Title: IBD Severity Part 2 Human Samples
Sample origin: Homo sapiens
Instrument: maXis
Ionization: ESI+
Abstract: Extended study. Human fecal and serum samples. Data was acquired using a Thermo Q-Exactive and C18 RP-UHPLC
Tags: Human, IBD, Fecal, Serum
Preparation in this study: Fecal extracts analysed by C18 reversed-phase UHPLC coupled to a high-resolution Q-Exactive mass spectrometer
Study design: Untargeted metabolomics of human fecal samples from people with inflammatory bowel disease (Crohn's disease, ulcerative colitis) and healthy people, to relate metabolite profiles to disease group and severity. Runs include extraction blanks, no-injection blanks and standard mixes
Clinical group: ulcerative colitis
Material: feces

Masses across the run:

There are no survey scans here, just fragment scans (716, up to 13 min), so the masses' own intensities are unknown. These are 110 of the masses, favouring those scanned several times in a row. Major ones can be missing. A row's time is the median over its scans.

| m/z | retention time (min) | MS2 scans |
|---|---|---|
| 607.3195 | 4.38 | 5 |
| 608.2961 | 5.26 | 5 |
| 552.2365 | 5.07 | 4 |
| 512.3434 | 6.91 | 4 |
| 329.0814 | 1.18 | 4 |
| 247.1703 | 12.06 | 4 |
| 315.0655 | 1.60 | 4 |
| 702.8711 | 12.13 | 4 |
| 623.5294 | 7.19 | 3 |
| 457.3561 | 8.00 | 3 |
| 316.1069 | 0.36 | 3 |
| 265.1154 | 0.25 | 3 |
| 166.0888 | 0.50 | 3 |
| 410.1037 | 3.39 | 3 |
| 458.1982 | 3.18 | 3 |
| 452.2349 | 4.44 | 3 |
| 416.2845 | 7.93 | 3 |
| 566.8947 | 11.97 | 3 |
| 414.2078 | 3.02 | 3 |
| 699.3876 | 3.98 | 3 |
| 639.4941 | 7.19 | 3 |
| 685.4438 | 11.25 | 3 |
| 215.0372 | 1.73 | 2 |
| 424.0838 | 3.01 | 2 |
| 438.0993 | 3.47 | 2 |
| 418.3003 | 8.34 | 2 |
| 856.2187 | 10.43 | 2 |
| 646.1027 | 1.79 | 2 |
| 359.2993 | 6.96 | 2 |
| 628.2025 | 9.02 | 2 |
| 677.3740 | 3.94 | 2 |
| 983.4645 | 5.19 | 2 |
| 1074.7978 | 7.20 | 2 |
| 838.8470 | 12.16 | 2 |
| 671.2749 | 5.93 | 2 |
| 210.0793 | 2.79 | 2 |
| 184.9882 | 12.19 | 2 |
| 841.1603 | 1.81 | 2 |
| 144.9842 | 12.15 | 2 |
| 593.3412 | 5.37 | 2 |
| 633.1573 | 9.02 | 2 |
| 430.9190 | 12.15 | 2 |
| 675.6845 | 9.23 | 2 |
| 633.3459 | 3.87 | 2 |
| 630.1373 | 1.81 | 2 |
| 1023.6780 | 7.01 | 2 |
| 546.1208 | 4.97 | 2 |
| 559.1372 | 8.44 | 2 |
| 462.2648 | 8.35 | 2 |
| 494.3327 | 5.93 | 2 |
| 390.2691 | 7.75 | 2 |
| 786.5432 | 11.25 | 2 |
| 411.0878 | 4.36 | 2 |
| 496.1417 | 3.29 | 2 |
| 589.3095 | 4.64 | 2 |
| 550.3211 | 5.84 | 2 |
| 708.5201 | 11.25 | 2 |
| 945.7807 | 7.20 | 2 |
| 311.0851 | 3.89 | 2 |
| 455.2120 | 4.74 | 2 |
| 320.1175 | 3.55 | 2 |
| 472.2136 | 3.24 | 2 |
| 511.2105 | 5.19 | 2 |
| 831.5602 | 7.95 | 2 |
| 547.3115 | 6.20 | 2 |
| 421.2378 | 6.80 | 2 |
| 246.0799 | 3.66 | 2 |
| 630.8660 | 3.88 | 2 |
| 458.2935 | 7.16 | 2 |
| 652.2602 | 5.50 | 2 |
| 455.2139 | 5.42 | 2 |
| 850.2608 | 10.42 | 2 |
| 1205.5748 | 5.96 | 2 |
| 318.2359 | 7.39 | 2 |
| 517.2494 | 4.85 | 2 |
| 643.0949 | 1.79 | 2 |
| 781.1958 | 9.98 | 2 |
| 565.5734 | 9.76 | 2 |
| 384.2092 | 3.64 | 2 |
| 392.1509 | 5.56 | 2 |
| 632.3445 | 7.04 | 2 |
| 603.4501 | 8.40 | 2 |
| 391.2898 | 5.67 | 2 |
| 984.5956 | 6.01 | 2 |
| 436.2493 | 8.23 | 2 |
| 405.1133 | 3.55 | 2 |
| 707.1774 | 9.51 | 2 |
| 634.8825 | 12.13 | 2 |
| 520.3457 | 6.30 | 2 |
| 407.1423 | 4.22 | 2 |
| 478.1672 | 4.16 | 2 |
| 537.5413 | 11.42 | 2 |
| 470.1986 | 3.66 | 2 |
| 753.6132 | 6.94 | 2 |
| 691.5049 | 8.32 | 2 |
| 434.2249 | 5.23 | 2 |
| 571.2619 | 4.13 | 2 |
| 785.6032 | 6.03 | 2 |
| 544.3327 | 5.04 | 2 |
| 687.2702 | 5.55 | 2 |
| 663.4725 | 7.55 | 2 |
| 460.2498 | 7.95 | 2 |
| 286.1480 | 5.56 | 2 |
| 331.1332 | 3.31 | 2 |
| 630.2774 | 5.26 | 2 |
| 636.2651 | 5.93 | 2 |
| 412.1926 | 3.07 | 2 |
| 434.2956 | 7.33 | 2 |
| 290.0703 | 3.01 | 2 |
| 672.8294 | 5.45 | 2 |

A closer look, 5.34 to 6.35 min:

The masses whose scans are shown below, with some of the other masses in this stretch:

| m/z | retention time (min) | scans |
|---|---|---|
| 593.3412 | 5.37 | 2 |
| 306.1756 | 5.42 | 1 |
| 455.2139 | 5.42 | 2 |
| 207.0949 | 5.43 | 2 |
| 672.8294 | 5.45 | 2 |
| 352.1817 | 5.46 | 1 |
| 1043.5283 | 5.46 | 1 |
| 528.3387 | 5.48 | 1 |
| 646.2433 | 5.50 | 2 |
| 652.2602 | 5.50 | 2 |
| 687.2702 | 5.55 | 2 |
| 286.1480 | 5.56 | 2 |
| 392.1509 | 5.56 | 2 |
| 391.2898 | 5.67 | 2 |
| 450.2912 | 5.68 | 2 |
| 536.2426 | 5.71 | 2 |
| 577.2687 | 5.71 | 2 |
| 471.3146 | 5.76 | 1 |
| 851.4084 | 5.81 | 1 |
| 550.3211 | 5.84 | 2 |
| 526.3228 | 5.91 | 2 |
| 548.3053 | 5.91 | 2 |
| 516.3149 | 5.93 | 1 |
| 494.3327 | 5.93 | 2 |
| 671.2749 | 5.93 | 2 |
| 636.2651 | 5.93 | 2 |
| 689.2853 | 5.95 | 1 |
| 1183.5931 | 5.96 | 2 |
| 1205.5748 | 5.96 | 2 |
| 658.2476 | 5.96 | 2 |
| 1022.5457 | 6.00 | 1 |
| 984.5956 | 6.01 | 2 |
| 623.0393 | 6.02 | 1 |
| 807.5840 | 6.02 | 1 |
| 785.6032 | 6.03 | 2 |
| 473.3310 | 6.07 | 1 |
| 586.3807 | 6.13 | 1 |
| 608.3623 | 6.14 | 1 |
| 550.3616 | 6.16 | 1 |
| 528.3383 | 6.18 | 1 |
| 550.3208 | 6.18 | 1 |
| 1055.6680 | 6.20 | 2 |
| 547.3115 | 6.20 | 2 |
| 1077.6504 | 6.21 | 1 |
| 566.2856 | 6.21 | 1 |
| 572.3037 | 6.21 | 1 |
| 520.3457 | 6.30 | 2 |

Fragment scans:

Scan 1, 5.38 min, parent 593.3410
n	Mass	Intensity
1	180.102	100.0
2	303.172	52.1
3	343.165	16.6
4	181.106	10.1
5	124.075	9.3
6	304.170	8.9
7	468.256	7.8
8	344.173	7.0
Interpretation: Tentative composition C33H45N4O6+. This scan alone may not settle the call. Estimated probability 0.62.
Structure candidates for C33H44N4O6 [M+H]+, most likely first:
- Urobilinogen, CCC1=C(C)C(Cc2[nH]c(Cc3[nH]c(CC4NC(=O)C(C)=C4CC)c(C)c3CCC(=O)O)c(CCC(=O)O)c2C)NC1=O: 25%
- CCC1=C(C)C(Cc2[nH]c(Cc3[nH]c(CC4NC(=O)C(CC)=C4C)c(C)c3CCC(=O)O)c(CCC(=O)O)c2C)NC1=O: 3%
- not listed: 72%
Annotated peaks:
- 124.075: C7H10NO+
- 180.102: C10H14NO2+
- 344.173: C22H22N3O+
- 468.256: C31H34NO3+

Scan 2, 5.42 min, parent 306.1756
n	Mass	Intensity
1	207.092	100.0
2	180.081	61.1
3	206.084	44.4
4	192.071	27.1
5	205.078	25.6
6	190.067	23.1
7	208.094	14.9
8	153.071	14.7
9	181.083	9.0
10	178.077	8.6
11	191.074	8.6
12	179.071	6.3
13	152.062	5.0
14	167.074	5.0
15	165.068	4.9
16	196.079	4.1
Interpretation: Tentative composition C18H20N5+. This scan alone may not settle the call. Estimated probability 0.70.
Annotated peaks:
- 153.071: C12H9+
- 165.068: C13H9+
- 180.081: C13H10N+
- 207.092: C14H11N2+

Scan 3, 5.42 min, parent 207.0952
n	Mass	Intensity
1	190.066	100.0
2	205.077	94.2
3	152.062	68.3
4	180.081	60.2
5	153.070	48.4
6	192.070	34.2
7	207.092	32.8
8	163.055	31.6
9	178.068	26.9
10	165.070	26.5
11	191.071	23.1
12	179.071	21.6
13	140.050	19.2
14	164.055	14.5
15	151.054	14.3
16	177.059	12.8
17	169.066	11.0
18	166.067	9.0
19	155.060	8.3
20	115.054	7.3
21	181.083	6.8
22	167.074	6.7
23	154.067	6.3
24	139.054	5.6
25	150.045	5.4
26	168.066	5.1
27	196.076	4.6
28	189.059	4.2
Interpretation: Ion C14H11N2+, likely [M+H]+ of C14H10N2; structure open. Estimated probability 0.92.
Structure candidates for C14H10N2 [M+H]+, most likely first:
- Phenanthrene-9,10-diimine, N=C1C(=N)c2ccccc2-c2ccccc21: 6%
- benzo[c][1,2]benzodiazocine, C1=Cc2ccccc2N=Nc2ccccc21: 4%
- not listed: 90%
Annotated peaks:
- 115.054: C9H7+
- 139.054: C11H7+
- 140.050: C10H6N+
- 151.054: C12H7+
- 153.070: C12H9+
- 155.060: C10H7N2+
- 163.055: C13H7+
- 165.070: C13H9+
- 180.081: C13H10N+
- 190.066: C14H8N+
- 207.092: C14H11N2+ (precursor)

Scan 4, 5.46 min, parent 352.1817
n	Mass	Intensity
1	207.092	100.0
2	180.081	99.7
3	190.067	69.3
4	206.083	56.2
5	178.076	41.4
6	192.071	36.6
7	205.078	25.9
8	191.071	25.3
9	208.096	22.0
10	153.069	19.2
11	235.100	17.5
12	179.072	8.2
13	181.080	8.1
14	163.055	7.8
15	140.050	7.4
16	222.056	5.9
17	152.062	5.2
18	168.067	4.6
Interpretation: [M+H]+ of C19H21N5O2; a weak lead is CC(C)C(NCc1ccc(-c2ccccc2-c2nn[nH]n2)cc1)C(=O)O or something close to it. Estimated probability 0.51.
Structure candidates for C19H21N5O2 [M+H]+, most likely first:
- CC(C)C(NCc1ccc(-c2ccccc2-c2nn[nH]n2)cc1)C(=O)O: 42%
- not listed: 58%
Annotated peaks:
- 140.050: C10H6N+
- 153.069: C12H9+
- 163.055: C13H7+
- 180.081: C13H10N+
- 207.092: C14H11N2+
- 222.056: C14H8NO2+

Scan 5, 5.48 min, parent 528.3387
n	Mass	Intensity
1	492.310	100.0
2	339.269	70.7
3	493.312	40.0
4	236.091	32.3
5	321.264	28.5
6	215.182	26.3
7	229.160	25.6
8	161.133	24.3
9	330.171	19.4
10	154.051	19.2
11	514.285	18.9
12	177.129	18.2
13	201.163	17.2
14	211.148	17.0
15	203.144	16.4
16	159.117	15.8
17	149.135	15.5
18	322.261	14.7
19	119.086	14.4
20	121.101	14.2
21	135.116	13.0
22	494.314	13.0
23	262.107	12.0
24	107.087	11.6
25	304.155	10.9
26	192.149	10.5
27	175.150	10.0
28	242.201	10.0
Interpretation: Ion C31H46NO6+, likely [M+H]+ of C31H45NO6; structure open. Estimated probability 0.93. Class: Steroids and steroid derivatives.
Structure candidates for C31H45NO6 [M+H]+, most likely first:
- CC(CCC(=O)Nc1ccc(O)c(C(=O)O)c1)C1CCC2C3CCC4CC(O)CCC4(C)C3CC(O)C12C (in silico): 18%
- CC(CCC(=O)Nc1ccc(O)c(C(=O)O)c1)C1CCC2C3C(O)CC4CC(O)CCC4(C)C3CCC12C: 6%
- not listed: 76%
Annotated peaks:
- 107.087: C8H11+
- 119.086: C9H11+
- 121.101: C9H13+
- 135.116: C10H15+
- 159.117: C12H15+
- 161.133: C12H17+
- 201.163: C15H21+
- 203.144: C14H19O+
- 211.148: C16H19+
- 229.160: C16H21O+
- 236.091: C12H14NO4+
- 262.107: C14H16NO4+
- 304.155: C17H22NO4+
- 322.261: C16H36NO5+
- 330.171: C19H24NO4+
- 339.269: C24H35O+
- 492.310: C31H42NO4+

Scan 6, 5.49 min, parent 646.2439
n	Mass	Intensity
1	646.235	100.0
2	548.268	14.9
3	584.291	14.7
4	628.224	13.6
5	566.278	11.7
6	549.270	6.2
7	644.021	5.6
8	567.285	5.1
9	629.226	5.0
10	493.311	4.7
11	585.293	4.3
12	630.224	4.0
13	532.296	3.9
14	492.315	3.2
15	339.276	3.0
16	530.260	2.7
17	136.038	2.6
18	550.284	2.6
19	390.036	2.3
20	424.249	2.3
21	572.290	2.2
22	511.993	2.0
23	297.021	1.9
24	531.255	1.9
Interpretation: Tentative composition C31H45KNO9S+. Another ion of the same compound would help confirm this. Estimated probability 0.54.
Annotated peaks:
- 136.038: C7H6NO2+
- 390.036: C16H17KNO6S+
- 493.311: C28H45O7+
- 566.278: C29H44NO8S+
- 628.224: C31H43KNO8S+
- 646.235: C31H45KNO9S+ (precursor)

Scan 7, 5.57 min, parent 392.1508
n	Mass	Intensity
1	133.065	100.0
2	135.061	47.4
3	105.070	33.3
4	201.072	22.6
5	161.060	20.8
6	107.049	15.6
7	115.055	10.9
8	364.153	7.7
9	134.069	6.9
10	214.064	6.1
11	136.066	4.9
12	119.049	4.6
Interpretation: [M+H-H2O]+ of C24H21F2NO3; best candidate, uncertain: Ezetimibe, O=C1C(CCC(O)c2ccc(F)cc2)C(c2ccc(O)cc2)N1c1ccc(F)cc1. Estimated probability 0.58.
Structure candidates, most likely first:
- Ezetimibe, O=C1C(CCC(O)c2ccc(F)cc2)C(c2ccc(O)cc2)N1c1ccc(F)cc1 as [M+H-H2O]+: 58%
- O=C1C(CCC(O)c2ccc(F)cc2)C(c2ccc(O)cc2)N1c1cccc(F)c1 as [M+H-H2O]+: 9%
- O=C1C(CC=Cc2ccc(F)cc2)C(c2ccc(O)cc2)N1c1ccc(F)cc1 as [M+H]+: 4%
- O=C1C(CCC(O)c2ccccc2F)C(c2ccc(O)cc2)N1c1ccc(F)cc1 as [M+H-H2O]+: 4%
- not listed: 25%
Annotated peaks:
- 161.060: C10H9O2+
- 364.153: C23H20F2NO+

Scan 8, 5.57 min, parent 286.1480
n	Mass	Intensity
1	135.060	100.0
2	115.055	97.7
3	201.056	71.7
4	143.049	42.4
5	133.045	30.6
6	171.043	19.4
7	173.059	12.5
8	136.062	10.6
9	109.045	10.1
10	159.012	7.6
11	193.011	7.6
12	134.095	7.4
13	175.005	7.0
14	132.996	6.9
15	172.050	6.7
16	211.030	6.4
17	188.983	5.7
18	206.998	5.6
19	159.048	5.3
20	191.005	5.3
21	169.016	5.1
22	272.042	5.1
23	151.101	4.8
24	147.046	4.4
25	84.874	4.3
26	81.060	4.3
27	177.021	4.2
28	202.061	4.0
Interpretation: The ion is C17H20NO3+. This scan alone may not settle the call.

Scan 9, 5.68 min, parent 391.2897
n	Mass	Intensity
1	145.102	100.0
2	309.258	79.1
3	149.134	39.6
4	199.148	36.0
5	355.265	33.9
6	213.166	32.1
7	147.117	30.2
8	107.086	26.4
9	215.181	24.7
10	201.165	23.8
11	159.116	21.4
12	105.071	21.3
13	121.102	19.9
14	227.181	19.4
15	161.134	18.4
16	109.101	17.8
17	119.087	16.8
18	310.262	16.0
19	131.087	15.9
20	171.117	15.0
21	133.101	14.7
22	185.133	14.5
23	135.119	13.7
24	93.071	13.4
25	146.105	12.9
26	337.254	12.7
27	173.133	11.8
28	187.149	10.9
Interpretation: Ion C24H39O4+, likely [M+H]+ of C24H38O4; structure open. Estimated probability 0.83. Class: Steroids and steroid derivatives. This scan alone may not settle the call.
Annotated peaks:
- 93.071: C7H9+
- 105.071: C8H9+
- 107.086: C8H11+
- 109.101: C8H13+
- 119.087: C9H11+
- 121.102: C9H13+
- 133.101: C10H13+
- 145.102: C11H13+
- 147.117: C11H15+
- 159.116: C12H15+
- 171.117: C13H15+
- 173.133: C13H17+
- 185.133: C14H17+
- 187.149: C14H19+
- 199.148: C15H19+
- 309.258: C23H33+
- 337.254: C24H33O+
- 355.265: C24H35O2+

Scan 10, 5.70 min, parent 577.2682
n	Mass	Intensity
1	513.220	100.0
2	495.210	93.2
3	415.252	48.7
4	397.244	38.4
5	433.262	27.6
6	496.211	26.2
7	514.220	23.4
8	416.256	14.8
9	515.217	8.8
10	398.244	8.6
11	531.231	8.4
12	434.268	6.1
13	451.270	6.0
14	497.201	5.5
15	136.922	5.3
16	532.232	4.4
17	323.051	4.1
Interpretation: Tentative composition C33H36FN2O6+. What was isolated is the M+2 isotope of that ion. Estimated probability 0.50.

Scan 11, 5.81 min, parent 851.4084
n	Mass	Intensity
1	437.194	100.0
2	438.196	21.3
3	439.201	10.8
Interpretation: Tentative composition C48H60NaO12+. This scan alone may not settle the call. Estimated probability 0.71.

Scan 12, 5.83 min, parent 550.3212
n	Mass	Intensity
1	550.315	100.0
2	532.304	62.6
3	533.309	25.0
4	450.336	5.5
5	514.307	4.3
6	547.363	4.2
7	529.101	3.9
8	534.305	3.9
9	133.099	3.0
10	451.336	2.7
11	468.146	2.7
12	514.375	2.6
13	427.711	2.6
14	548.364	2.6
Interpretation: Ion C31H45NNaO6+, likely [M+Na]+ of C31H45NO6; structure open. Estimated probability 0.72.
Structure candidates for C31H45NO6 [M+Na]+, most likely first:
- CC(CCC(=O)Nc1ccc(O)c(C(=O)O)c1)C1CCC2C3CCC4CC(O)CCC4(C)C3CC(O)C12C (in silico): 14%
- not listed: 86%
Annotated peaks:
- 532.304: C31H43NNaO5+
- 550.315: C31H45NNaO6+ (precursor)

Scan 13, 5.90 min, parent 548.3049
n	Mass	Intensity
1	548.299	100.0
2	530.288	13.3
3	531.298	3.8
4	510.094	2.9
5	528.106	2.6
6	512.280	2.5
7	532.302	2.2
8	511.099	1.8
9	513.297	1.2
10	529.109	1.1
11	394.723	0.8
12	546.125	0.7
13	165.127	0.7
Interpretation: [M+H]+ of C33H41NO6; best candidate, uncertain: Prostaglandin E2 p-benzamidophenyl ester, CCCCCC(O)C=CC1C(O)CC(=O)C1CC=CCCCC(=O)Oc1ccc(NC(=O)c2ccccc2)cc1. This scan alone may not settle the call. Estimated probability 0.67.
Structure candidates for C33H41NO6 [M+H]+, most likely first:
- Prostaglandin E2 p-benzamidophenyl ester, CCCCCC(O)C=CC1C(O)CC(=O)C1CC=CCCCC(=O)Oc1ccc(NC(=O)c2ccccc2)cc1: 67%
- not listed: 33%
Annotated peaks:
- 165.127: C11H17O+
- 512.280: C33H38NO4+
- 530.288: C33H40NO5+
- 548.299: C33H42NO6+ (precursor)

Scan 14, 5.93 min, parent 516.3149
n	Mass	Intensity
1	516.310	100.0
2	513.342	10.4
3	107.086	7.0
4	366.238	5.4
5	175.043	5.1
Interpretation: Tentative composition C31H43NNaO4+. Another ion of the same compound would help confirm this.

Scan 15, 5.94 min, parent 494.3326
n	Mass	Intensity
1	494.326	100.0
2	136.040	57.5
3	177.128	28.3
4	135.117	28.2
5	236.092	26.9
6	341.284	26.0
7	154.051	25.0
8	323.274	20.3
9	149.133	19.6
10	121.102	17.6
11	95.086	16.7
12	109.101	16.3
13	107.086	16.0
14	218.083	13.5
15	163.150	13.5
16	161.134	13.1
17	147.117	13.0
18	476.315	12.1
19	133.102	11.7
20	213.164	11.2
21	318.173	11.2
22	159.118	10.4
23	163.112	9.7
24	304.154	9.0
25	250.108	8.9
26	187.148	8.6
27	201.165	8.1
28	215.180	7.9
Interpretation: Tentative composition C31H44NO4+. Estimated probability 0.89. Class: Steroids and steroid derivatives.
Annotated peaks:
- 95.086: C7H11+
- 107.086: C8H11+
- 109.101: C8H13+
- 121.102: C9H13+
- 133.102: C10H13+
- 135.117: C10H15+
- 136.040: C7H6NO2+
- 147.117: C11H15+
- 149.133: C11H17+
- 154.051: C7H8NO3+
- 159.118: C12H15+
- 163.112: C11H15O+
- 177.128: C12H17O+
- 187.148: C14H19+
- 201.165: C15H21+
- 213.164: C16H21+
- 215.180: C16H23+
- 236.092: C12H14NO4+
- 250.108: C13H16NO4+
- 304.154: C17H22NO4+
- 323.274: C24H35+
- 341.284: C24H37O+
- 476.315: C31H42NO3+
- 494.326: C31H44NO4+ (precursor)

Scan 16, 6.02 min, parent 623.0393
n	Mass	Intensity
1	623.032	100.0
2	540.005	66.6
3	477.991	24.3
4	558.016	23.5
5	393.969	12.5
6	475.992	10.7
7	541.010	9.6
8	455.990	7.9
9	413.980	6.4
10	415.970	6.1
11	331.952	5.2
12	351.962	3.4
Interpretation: Likely inorganic or metal-containing ion. This scan alone may not settle the call. Estimated probability 0.75.

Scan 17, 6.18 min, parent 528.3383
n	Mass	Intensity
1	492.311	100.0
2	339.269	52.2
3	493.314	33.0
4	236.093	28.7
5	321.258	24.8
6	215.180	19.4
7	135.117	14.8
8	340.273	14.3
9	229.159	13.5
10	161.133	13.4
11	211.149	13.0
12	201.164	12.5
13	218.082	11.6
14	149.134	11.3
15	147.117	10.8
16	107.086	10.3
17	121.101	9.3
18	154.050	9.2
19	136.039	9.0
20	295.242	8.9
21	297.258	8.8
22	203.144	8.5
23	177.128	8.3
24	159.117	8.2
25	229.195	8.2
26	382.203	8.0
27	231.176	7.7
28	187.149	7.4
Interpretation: Ion C31H46NO6+, likely [M+H]+ of C31H45NO6; structure open. Estimated probability 0.98. Class: Steroids and steroid derivatives.
Structure candidates for C31H45NO6 [M+H]+, most likely first:
- CC(CCC(=O)Nc1ccc(O)c(C(=O)O)c1)C1CCC2C3CCC4CC(O)CCC4(C)C3CC(O)C12C (in silico): 18%
- CC(CCC(=O)Nc1ccc(O)c(C(=O)O)c1)C1CCC2C3C(O)CC4CC(O)CCC4(C)C3CCC12C: 6%
- not listed: 76%
Annotated peaks:
- 107.086: C8H11+
- 121.101: C9H13+
- 135.117: C10H15+
- 136.039: C7H6NO2+
- 147.117: C11H15+
- 154.050: C7H8NO3+
- 159.117: C12H15+
- 161.133: C12H17+
- 177.128: C12H17O+
- 187.149: C14H19+
- 201.164: C15H21+
- 203.144: C14H19O+
- 211.149: C16H19+
- 215.180: C16H23+
- 218.082: C12H12NO3+
- 229.159: C16H21O+
- 229.195: C17H25+
- 231.176: C16H23O+
- 236.093: C12H14NO4+
- 295.242: C22H31+
- 297.258: C22H33+
- 339.269: C24H35O+
- 382.203: C23H28NO4+
- 492.311: C31H42NO4+

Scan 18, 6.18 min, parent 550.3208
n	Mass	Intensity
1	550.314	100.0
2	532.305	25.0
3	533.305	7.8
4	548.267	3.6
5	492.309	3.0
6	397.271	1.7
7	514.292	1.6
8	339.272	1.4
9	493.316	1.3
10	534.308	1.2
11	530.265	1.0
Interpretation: Elutes with scan 17, and the two masses fit one molecule, C31H45NO6, as [M+H]+ there and [M+Na]+ here. That would make the ion C31H45NNaO6+.
Structure candidates for C31H45NO6 [M+Na]+, most likely first:
- CC(CCC(=O)Nc1ccc(O)c(C(=O)O)c1)C1CCC2C3CCC4CC(O)CCC4(C)C3CC(O)C12C (in silico): 10%
- CC(CCC(=O)Nc1ccc(O)c(C(=O)O)c1)C1CCC2C3C(O)CC4CC(O)CCC4(C)C3CCC12C: 3%
- not listed: 87%
Annotated peaks:
- 532.305: C31H43NNaO5+
- 550.314: C31H45NNaO6+ (precursor)

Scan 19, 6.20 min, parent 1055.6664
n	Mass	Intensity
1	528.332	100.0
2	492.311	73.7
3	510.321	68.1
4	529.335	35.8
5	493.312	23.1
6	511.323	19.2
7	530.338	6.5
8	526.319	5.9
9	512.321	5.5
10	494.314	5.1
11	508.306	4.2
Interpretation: Elutes with scan 17, and the two masses fit one molecule, C31H45NO6, as [M+H]+ there and [2M+H]+ here. The ion is then C62H91N2O12+.

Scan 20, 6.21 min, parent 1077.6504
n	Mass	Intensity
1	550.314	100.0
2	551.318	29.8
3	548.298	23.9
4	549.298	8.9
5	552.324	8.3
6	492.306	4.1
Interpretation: Elutes with scan 17, and together they fit one molecule, C31H45NO6, as [M+H]+ there and [2M+Na]+ here. So this ion is probably C62H90N2NaO12+.

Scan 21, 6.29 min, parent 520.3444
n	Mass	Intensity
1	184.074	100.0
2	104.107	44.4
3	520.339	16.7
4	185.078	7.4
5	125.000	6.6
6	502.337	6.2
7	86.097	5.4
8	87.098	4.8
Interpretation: Ion C26H51NO7P+, likely [M+H]+ of C26H50NO7P; structure open. Estimated probability 0.96. Class: Glycerophospholipids.
Annotated peaks:
- 86.097: C5H12N+
- 104.107: C5H14NO+
- 125.000: C2H6O4P+
- 520.339: C26H51NO7P+ (precursor)

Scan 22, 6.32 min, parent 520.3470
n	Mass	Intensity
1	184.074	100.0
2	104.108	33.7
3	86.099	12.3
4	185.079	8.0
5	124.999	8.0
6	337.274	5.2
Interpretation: Ion C26H51NO7P+, likely [M+H]+ of C26H50NO7P; structure open. Estimated probability 0.96. Class: Glycerophospholipids.
Annotated peaks:
- 104.108: C5H14NO+
- 124.999: C2H6O4P+
- 337.274: C21H37O3+

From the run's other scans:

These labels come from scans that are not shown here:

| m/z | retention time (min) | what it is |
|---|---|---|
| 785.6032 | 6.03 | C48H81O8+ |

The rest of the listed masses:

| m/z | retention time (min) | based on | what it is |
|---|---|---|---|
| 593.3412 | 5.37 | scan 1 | tentatively C33H45N4O6+ |
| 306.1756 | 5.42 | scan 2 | tentatively C18H20N5+ |
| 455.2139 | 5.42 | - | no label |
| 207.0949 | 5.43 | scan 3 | probably C14H10N2 [M+H]+ |
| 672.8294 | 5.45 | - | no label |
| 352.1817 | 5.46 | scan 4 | tentatively CC(C)C(NCc1ccc(-c2ccccc2-c2nn[nH]n2)cc1)C(=O)O or an isomer, C19H21N5O2 [M+H]+ |
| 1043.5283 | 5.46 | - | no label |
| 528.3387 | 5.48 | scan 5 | probably C31H45NO6 [M+H]+ |
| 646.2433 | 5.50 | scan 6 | tentatively C31H45KNO9S+ |
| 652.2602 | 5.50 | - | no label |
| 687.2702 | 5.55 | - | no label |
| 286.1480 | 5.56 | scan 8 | probably C17H20NO3+ |
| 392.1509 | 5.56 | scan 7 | tentatively Ezetimibe, C24H21F2NO3 [M+H-H2O]+ |
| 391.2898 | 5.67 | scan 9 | probably C24H38O4 [M+H]+ |
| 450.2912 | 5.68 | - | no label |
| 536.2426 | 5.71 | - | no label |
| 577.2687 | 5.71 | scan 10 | perhaps an isotope peak of C33H36FN2O6+ |
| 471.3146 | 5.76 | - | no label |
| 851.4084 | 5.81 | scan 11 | tentatively C48H60NaO12+ |
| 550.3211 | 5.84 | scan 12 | probably C31H45NO6 [M+Na]+ |
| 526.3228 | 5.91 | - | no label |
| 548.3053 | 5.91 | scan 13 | tentatively Prostaglandin E2 p-benzamidophenyl ester, C33H41NO6 [M+H]+ |
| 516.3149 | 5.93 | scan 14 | tentatively C31H43NNaO4+ |
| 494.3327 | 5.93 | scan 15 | tentatively C31H44NO4+ |
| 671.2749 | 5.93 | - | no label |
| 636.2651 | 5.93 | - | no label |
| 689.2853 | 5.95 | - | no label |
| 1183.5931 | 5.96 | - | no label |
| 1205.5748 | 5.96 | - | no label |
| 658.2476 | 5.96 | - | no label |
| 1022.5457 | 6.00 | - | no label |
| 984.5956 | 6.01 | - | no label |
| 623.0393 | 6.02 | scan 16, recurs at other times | probably an inorganic or metal-containing ion (perhaps background, or a peak's tail) |
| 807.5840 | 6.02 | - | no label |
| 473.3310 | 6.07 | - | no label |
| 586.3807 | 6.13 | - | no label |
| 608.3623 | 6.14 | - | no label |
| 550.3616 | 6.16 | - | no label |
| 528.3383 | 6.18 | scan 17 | probably C31H45NO6 [M+H]+ |
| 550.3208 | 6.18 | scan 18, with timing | probably [M+Na]+ of the molecule that gives 528.3383 (C31H45NO6) |
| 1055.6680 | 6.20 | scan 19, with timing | probably [2M+H]+ of the molecule that gives 528.3383 (C31H45NO6) |
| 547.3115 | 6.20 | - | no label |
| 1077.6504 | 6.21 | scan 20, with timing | probably [2M+Na]+ of the molecule that gives 528.3383 (C31H45NO6) |
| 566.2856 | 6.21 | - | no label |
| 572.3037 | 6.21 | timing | probably [M+2Na-H]+ of the molecule that gives 528.3383 (C31H45NO6) |
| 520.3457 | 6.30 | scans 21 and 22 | probably C26H50NO7P [M+H]+ |

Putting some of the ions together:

- At 6.18 min, 5 masses probably come from one molecule, C31H45NO6: 528.3383 [M+H]+, 550.3208 [M+Na]+, 572.3037 [M+2Na-H]+, 1055.6680 [2M+H]+ and 1077.6504 [2M+Na]+.